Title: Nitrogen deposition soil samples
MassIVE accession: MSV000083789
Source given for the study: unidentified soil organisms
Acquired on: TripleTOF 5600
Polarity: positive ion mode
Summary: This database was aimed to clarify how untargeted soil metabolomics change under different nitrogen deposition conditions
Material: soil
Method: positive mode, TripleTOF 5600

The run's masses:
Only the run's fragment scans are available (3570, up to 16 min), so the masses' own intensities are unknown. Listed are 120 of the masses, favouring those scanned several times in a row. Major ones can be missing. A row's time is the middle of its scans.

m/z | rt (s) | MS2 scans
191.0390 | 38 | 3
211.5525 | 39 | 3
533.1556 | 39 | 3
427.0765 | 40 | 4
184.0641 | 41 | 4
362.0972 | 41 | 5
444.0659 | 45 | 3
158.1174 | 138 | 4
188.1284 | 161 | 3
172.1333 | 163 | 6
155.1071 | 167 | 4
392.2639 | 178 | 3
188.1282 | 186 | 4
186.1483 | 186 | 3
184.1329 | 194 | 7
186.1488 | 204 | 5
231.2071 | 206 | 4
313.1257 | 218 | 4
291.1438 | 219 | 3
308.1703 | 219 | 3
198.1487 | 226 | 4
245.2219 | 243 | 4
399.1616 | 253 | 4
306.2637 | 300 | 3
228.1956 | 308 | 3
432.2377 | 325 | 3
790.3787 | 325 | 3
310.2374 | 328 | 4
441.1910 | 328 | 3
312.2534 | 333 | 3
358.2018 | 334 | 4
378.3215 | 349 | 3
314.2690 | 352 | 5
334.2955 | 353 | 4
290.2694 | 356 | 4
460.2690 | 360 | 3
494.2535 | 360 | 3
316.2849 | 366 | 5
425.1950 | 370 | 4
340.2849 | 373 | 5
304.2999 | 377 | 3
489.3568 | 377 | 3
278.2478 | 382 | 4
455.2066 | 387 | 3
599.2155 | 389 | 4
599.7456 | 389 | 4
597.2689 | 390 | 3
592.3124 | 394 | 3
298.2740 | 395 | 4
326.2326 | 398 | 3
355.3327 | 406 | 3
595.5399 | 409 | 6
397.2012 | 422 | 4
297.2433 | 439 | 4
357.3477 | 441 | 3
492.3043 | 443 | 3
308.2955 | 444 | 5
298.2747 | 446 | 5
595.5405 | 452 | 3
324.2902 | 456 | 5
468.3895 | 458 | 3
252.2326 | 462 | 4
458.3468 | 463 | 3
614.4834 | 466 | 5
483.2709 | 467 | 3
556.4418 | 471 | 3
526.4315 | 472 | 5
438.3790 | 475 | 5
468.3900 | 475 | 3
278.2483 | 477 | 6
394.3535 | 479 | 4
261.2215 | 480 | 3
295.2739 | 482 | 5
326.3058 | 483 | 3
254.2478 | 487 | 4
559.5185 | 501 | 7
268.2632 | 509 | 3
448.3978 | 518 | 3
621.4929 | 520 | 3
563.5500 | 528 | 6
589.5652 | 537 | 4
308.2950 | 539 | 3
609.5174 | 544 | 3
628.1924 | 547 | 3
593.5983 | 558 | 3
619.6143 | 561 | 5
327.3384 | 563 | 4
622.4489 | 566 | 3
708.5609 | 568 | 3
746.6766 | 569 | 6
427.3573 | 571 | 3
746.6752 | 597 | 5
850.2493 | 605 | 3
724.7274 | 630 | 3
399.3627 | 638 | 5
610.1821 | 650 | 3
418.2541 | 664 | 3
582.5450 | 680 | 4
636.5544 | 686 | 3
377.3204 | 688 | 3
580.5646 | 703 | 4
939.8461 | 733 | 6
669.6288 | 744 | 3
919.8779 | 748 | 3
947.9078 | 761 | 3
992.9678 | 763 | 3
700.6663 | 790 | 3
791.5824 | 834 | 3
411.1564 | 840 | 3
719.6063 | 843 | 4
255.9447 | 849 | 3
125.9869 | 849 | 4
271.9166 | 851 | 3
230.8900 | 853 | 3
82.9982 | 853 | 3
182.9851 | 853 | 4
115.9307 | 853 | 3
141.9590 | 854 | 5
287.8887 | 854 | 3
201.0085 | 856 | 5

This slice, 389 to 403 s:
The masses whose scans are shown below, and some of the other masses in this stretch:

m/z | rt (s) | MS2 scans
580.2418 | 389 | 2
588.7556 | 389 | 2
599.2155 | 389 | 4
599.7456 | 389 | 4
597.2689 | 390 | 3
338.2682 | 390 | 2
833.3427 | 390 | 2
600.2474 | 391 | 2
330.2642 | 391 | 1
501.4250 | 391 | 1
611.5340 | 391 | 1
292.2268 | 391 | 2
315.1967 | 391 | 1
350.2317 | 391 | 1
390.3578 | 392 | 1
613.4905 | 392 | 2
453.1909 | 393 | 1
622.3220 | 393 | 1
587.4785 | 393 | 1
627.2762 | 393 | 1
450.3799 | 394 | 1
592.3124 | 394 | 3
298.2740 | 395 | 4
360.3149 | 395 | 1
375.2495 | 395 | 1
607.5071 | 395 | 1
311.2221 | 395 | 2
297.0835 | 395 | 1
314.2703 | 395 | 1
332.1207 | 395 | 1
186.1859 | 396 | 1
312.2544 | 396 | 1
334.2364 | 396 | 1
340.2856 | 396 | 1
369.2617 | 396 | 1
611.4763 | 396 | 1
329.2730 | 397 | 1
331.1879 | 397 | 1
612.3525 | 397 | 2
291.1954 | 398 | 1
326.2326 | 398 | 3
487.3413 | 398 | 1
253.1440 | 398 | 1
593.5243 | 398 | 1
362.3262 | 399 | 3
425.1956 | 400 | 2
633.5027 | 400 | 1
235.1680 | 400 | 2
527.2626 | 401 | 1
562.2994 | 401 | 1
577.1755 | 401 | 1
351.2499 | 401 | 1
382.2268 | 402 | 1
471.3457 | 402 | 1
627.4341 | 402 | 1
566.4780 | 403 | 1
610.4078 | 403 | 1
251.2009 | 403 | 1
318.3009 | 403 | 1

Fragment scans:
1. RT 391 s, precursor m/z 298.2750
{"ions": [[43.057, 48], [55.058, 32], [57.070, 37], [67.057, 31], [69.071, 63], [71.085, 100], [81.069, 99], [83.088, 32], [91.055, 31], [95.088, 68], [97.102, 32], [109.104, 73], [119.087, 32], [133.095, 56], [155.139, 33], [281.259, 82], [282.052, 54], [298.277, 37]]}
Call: The ion is C18H36NO2+. Some main peaks are unassigned, so the spectrum may be mixed.

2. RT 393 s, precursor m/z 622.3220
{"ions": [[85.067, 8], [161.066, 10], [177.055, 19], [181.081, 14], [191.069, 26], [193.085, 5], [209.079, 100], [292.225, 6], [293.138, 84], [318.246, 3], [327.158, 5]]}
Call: The ion is C32H48NO11+.
Assigned peaks:
327.158 C20H23O4+
293.138 C16H21O5+
193.085 C11H13O3+
191.069 C11H11O3+
177.055 C10H9O3+

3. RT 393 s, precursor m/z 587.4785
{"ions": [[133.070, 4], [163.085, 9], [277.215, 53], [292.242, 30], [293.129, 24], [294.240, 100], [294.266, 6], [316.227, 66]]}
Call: The ion is C36H63N2O4+. This ion alone may not settle the call.
Assigned peaks:
316.227 C20H30NO2+
277.215 C18H29O2+

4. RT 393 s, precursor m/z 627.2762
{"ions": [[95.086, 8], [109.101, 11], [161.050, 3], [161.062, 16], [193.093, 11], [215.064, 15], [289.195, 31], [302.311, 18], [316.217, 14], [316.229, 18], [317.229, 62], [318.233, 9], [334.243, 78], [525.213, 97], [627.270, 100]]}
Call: Small ions: 109.101 C8H13+, 95.086 C7H11+.

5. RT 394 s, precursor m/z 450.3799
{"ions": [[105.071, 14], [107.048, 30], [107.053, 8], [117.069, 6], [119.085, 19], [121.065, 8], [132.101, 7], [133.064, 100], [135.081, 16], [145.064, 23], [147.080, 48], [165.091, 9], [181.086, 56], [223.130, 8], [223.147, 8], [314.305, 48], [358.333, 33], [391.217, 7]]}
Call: Formula candidates: C24H52NO6+ 0.61. If C24H52NO6+: assigned ions: 358.333 C21H44NO3+, 314.305 C19H40NO2+, 181.086 C10H13O3+, 165.091 C10H13O2+, 147.080 C10H11O+, 145.064 C10H9O+, 135.081 C9H11O+, 133.064 C9H9O+, 121.065 C8H9O+, 119.085 C9H11+, 117.069 C9H9+, 107.048 C7H7O+, 105.071 C8H9+.

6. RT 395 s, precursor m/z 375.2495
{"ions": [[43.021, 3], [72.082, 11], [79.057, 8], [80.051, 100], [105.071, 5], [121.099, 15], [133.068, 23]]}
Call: Ion formula probably C21H36NaO4+. This ion alone may not settle the call. Some main peaks are unassigned, so the spectrum may be mixed.

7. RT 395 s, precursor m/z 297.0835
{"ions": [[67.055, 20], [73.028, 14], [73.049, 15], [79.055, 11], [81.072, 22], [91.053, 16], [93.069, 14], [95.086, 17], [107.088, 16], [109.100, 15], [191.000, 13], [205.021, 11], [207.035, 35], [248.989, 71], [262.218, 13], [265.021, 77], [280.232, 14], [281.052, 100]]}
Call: Small ions: 95.086 C7H11+, 79.055 C6H7+, 73.028 C3H5O2+, 67.055 C5H7+.

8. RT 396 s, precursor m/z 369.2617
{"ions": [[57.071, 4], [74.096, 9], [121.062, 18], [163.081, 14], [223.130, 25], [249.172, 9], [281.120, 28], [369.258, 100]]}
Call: Small ions: 74.096 C4H12N+, 57.071 C4H9+.

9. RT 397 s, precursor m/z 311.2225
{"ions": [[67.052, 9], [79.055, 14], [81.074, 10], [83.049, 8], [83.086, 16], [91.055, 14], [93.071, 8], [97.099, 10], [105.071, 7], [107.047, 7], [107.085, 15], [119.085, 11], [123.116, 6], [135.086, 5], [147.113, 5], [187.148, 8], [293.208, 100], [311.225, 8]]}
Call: Likely formula C18H30O4 ([M+H]+, ion C18H31O4+).

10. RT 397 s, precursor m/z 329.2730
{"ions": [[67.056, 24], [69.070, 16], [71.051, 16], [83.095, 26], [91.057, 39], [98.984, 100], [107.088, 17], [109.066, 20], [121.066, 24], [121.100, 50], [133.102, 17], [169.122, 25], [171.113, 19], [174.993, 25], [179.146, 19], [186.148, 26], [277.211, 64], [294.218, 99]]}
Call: Small ions: 69.070 C5H9+.

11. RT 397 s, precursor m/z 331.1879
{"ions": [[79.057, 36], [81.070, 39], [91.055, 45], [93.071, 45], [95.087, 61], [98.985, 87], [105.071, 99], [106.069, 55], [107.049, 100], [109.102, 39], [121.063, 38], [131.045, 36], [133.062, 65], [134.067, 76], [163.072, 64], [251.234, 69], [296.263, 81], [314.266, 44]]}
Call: Small ions: 109.102 C8H13+, 93.071 C7H9+, 91.055 C7H7+. Possible markers: 91.055 (benzyl or tropylium).

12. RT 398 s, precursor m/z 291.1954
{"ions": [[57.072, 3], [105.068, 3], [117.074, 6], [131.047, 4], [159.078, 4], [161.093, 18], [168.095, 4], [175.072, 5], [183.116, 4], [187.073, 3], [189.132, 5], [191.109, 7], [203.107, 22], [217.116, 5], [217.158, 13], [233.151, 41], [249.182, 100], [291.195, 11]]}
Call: The ion is C18H27O3+. This scan alone may not settle the call. Some main peaks are unassigned, so the spectrum may be mixed.

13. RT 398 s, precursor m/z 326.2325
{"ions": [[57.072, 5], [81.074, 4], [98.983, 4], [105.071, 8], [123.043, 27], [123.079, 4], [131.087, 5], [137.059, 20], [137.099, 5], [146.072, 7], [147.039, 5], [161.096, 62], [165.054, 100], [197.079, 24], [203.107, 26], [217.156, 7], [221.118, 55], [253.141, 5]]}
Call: Likely formula C18H28O4 ([M+NH4]+, ion C18H32NO4+).
Assigned peaks:
165.054 C9H9O3+
161.096 C11H13O+
137.059 C8H9O2+ (C10H23NO2 lost)
123.079 C8H11O+
105.071 C8H9+

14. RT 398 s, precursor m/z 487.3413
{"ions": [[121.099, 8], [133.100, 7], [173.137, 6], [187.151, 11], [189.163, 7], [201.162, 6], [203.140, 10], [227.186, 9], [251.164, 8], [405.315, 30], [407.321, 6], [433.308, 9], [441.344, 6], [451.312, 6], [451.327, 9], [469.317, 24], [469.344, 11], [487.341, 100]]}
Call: The ion is C30H47O5+.

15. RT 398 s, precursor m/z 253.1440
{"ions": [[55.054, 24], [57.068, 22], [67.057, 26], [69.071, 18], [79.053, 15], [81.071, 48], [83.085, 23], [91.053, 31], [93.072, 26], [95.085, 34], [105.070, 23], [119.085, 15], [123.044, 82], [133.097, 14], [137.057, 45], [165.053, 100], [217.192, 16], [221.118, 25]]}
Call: Likely formula C14H20O4 ([M+H]+, ion C14H21O4+).
Assigned peaks:
221.118 C13H17O3+ (CH4O lost)
123.044 C7H7O2+ (C7H14O2 lost)
119.085 C9H11+ (C5H10O4 lost)
105.070 C8H9+ (C6H12O4 lost)
95.085 C7H11+ (C7H10O4 lost)
91.053 C7H7+ (C7H14O4 lost)
83.085 C6H11+ (C8H10O4 lost)
81.071 C6H9+ (C8H12O4 lost)
79.053 C6H7+ (C8H14O4 lost)
69.071 C5H9+ (C9H12O4 lost)
55.054 C4H7+ (C10H14O4 lost)

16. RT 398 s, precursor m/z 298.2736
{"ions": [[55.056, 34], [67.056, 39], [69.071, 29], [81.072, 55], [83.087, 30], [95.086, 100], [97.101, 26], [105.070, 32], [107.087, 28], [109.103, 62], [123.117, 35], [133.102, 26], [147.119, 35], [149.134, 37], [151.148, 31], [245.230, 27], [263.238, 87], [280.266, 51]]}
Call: The ion is C18H36NO2+.
Assigned peaks:
280.266 C18H34NO+ (H2O lost)
263.238 C18H31O+ (H2O + NH3 lost)
151.148 C11H19+ (C7H17NO2 lost)
149.134 C11H17+
133.102 C10H13+
123.117 C9H15+ (C9H21NO2 lost)
109.103 C8H13+ (C10H23NO2 lost)
107.087 C8H11+
105.070 C8H9+
97.101 C7H13+
95.086 C7H11+
83.087 C6H11+
69.071 C5H9+

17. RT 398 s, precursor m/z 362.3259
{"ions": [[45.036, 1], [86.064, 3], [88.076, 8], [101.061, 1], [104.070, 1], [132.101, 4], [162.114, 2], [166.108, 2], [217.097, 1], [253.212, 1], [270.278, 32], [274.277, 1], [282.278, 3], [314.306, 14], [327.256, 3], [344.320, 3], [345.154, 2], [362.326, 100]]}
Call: The ion is C20H44NO4+.
Structure candidates for C20H43NO4 [M+H]+, most likely first:
3-[2,3-dihydroxypropyl(tetradecyl)amino]propane-1,2-diol, CCCCCCCCCCCCCCN(CC(O)CO)CC(O)CO: 23%
other: 77%
Assigned peaks:
362.326 precursor
314.306 C19H40NO2+ (CH4O2 lost)
282.278 C18H36NO+
270.278 C17H36NO+ (C3H8O3 lost)
166.108 C6H16NO4+ (C14H28 lost)
162.114 C7H16NO3+
104.070 C4H10NO2+
88.076 C4H10NO+

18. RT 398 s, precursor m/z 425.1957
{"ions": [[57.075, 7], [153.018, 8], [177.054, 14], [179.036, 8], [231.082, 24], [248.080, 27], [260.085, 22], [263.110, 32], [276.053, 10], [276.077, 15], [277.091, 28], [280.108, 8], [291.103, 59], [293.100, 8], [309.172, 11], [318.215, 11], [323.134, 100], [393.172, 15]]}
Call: The ion is C25H29O6+. Some main peaks are unassigned, so the spectrum may be mixed.

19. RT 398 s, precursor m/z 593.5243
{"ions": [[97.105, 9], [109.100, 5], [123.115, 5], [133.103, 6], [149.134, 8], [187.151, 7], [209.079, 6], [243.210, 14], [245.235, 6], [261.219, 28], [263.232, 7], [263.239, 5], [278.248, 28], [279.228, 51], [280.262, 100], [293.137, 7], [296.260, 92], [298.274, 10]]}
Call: Formula candidates: C36H69N2O4+ 0.48.

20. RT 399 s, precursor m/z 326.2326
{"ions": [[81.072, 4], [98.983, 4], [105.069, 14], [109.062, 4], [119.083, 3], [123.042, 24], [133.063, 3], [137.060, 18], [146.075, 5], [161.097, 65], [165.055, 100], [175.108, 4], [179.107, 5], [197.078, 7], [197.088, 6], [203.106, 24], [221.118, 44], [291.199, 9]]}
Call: Likely formula C18H28O4 ([M+NH4]+, ion C18H32NO4+).
Assigned peaks:
179.107 C11H15O2+ (C7H17NO2 lost)
165.055 C9H9O3+
161.097 C11H13O+
137.060 C8H9O2+ (C10H23NO2 lost)
105.069 C8H9+

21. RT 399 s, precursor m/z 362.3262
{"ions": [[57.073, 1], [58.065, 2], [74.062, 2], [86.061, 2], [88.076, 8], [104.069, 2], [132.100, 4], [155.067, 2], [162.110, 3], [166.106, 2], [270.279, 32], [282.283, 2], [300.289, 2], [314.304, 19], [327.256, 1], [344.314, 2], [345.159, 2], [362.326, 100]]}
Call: The ion is C20H44NO4+.
Structure candidates for C20H43NO4 [M+H]+, most likely first:
3-[2,3-dihydroxypropyl(tetradecyl)amino]propane-1,2-diol, CCCCCCCCCCCCCCN(CC(O)CO)CC(O)CO: 23%
other: 77%
Assigned peaks:
362.326 precursor
344.314 C20H42NO3+ (H2O lost)
314.304 C19H40NO2+ (CH4O2 lost)
300.289 C18H38NO2+ (C2H6O2 lost)
270.279 C17H36NO+ (C3H8O3 lost)
104.069 C4H10NO2+
88.076 C4H10NO+
86.061 C4H8NO+
74.062 C3H8NO+
58.065 C3H8N+

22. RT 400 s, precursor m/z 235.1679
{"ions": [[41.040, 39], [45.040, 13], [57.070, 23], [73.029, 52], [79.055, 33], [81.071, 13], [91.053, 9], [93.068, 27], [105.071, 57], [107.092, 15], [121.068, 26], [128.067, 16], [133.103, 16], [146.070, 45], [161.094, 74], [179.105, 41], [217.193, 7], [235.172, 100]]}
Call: Ion formula probably C15H23O2+.
Assigned peaks:
235.172 precursor
105.071 C8H9+ (C7H14O2 lost)
93.068 C7H9+ (C8H14O2 lost)
91.053 C7H7+ (C8H16O2 lost)
81.071 C6H9+ (C9H14O2 lost)
79.055 C6H7+ (C9H16O2 lost)
73.029 C3H5O2+ (C12H18 lost)
57.070 C4H9+ (C11H14O2 lost)
41.040 C3H5+ (C12H18O2 lost)

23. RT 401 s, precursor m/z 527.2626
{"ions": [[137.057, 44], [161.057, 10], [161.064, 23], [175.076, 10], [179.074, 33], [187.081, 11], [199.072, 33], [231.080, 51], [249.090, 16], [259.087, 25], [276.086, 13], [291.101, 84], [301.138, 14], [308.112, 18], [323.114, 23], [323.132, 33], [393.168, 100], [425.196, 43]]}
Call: Likely formula C30H38O8 ([M+H]+, ion C30H39O8+). This scan alone may not settle the call.
Structure candidates for C30H38O8 [M+H]+, most likely first:
COc1cc(C2Oc3c(OC)cc(C=CCOC(=O)CC(C)C)cc3C2COC(=O)CC(C)C)ccc1O: 27%
other: 73%
Assigned peaks:
425.196 C25H29O6+ (C5H10O2 lost)
393.168 C24H25O5+ (C6H14O3 lost)
323.114 C16H19O7+
291.101 C19H15O3+
249.090 C17H13O2+
231.080 C17H11O+
175.076 C11H11O2+

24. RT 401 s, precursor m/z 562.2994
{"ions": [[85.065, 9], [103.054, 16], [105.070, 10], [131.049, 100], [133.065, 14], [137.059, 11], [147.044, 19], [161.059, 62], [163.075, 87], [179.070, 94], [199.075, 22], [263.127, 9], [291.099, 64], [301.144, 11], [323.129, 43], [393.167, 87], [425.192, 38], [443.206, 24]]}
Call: [M+NH4]+ of C30H40O9; a weak lead is COc1cc(C(O)C(COC(=O)CC(C)C)Oc2ccc(C=CCOC(=O)CC(C)C)cc2OC)ccc1O or something close to it.
Structure candidates for C30H40O9 [M+NH4]+, most likely first:
COc1cc(C(O)C(COC(=O)CC(C)C)Oc2ccc(C=CCOC(=O)CC(C)C)cc2OC)ccc1O: 41%
other: 59%
Assigned peaks:
443.206 C25H31O7+ (C5H13NO2 lost)
301.144 C18H21O4+
263.127 C15H19O4+
199.075 C13H11O2+
179.070 C10H11O3+
163.075 C10H11O2+
161.059 C10H9O2+
147.044 C9H7O2+
137.059 C8H9O2+
133.065 C9H9O+
131.049 C9H7O+
105.070 C8H9+
103.054 C8H7+
85.065 C5H9O+

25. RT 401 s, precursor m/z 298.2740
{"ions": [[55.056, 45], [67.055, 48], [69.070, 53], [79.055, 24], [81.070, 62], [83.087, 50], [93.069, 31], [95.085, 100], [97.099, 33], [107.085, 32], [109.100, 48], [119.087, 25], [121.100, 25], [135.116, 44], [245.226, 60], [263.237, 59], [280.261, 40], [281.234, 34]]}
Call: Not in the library, but it fragments like FA 18:2 offset by +17.0265 = +H3N. That gives C18H36NO2+. Treat the relationship as a lead only.
Assigned peaks:
135.116 C10H15+
109.100 C8H13+ (C10H23NO2 lost)
107.085 C8H11+
95.085 C7H11+
93.069 C7H9+
83.087 C6H11+
81.070 C6H9+
79.055 C6H7+
69.070 C5H9+
67.055 C5H7+

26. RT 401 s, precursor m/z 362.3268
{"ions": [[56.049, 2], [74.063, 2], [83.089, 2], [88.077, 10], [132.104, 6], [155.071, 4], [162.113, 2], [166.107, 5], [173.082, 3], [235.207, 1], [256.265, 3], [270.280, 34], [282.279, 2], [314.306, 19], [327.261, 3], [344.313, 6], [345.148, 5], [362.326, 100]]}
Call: The ion is C20H44NO4+.
Structure candidates for C20H43NO4 [M+H]+, most likely first:
3-[2,3-dihydroxypropyl(tetradecyl)amino]propane-1,2-diol, CCCCCCCCCCCCCCN(CC(O)CO)CC(O)CO: 23%
other: 77%
Assigned peaks:
362.326 precursor
344.313 C20H42NO3+ (H2O lost)
314.306 C19H40NO2+ (CH4O2 lost)
282.279 C18H36NO+
270.280 C17H36NO+ (C3H8O3 lost)
256.265 C16H34NO+ (C4H10O3 lost)
166.107 C6H16NO4+ (C14H28 lost)
162.113 C7H16NO3+
88.077 C4H10NO+
56.049 C3H6N+

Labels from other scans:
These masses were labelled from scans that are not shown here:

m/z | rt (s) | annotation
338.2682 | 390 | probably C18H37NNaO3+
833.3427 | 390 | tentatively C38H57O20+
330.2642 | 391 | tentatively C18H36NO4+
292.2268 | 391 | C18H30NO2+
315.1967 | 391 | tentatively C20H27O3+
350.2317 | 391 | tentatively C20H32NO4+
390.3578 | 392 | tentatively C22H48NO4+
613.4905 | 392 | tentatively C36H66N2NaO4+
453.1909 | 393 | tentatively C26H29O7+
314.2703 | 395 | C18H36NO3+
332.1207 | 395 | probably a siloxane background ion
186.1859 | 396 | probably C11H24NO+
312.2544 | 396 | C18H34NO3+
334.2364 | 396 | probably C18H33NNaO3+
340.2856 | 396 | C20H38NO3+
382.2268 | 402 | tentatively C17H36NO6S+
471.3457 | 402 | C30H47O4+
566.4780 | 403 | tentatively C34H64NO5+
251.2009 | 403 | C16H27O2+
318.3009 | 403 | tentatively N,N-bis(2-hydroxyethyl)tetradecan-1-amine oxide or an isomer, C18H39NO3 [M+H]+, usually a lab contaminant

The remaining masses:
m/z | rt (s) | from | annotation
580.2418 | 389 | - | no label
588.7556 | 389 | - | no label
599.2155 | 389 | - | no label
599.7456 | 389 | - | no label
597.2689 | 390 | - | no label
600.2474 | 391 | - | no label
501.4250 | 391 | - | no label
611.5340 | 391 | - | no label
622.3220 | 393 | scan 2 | C32H48NO11+
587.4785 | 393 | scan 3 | probably C36H63N2O4+
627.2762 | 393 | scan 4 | no label
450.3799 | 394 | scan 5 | no label
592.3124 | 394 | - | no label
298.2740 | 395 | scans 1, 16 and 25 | probably C18H36NO2+ (the spectrum may be mixed)
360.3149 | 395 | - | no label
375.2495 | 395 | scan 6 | tentatively C21H36NaO4+ (the spectrum may be mixed)
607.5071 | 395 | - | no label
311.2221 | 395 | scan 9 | probably C18H30O4 [M+H]+
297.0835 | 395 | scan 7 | no label
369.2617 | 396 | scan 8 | no label
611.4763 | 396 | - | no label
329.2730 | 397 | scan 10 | no label
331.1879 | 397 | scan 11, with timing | probably [M+Na]+ of the molecule that gives 326.2326 (C18H28O4)
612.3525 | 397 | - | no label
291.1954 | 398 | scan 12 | probably C18H27O3+ (the spectrum may be mixed)
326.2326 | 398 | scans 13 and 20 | probably C18H28O4 [M+NH4]+
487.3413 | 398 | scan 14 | probably C30H47O5+
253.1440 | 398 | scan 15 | probably C14H20O4 [M+H]+
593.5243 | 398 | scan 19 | no label
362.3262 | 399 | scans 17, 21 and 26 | C20H44NO4+
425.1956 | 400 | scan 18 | probably C25H29O6+ (the spectrum may be mixed)
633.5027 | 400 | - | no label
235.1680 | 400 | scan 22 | tentatively C15H23O2+
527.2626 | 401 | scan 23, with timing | probably [M+H-H2O]+ of the molecule that gives 562.2994 (C30H40O9)
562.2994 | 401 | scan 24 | tentatively COc1cc(C(O)C(COC(=O)CC(C)C)Oc2ccc(C=CCOC(=O)CC(C)C)cc2OC)ccc1O or an isomer, C30H40O9 [M+NH4]+
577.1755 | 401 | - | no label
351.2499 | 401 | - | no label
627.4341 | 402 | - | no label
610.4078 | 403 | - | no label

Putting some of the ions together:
- At 398 s, 2 masses probably come from one molecule, C18H28O4: 326.2326 [M+NH4]+ and 331.1879 [M+Na]+.
- At 401 s, 2 masses probably come from one molecule, tentatively COc1cc(C(O)C(COC(=O)CC(C)C)Oc2ccc(C=CCOC(=O)CC(C)C)cc2OC)ccc1O or an isomer (C30H40O9): 562.2994 [M+NH4]+ and 527.2626 [M+H-H2O]+.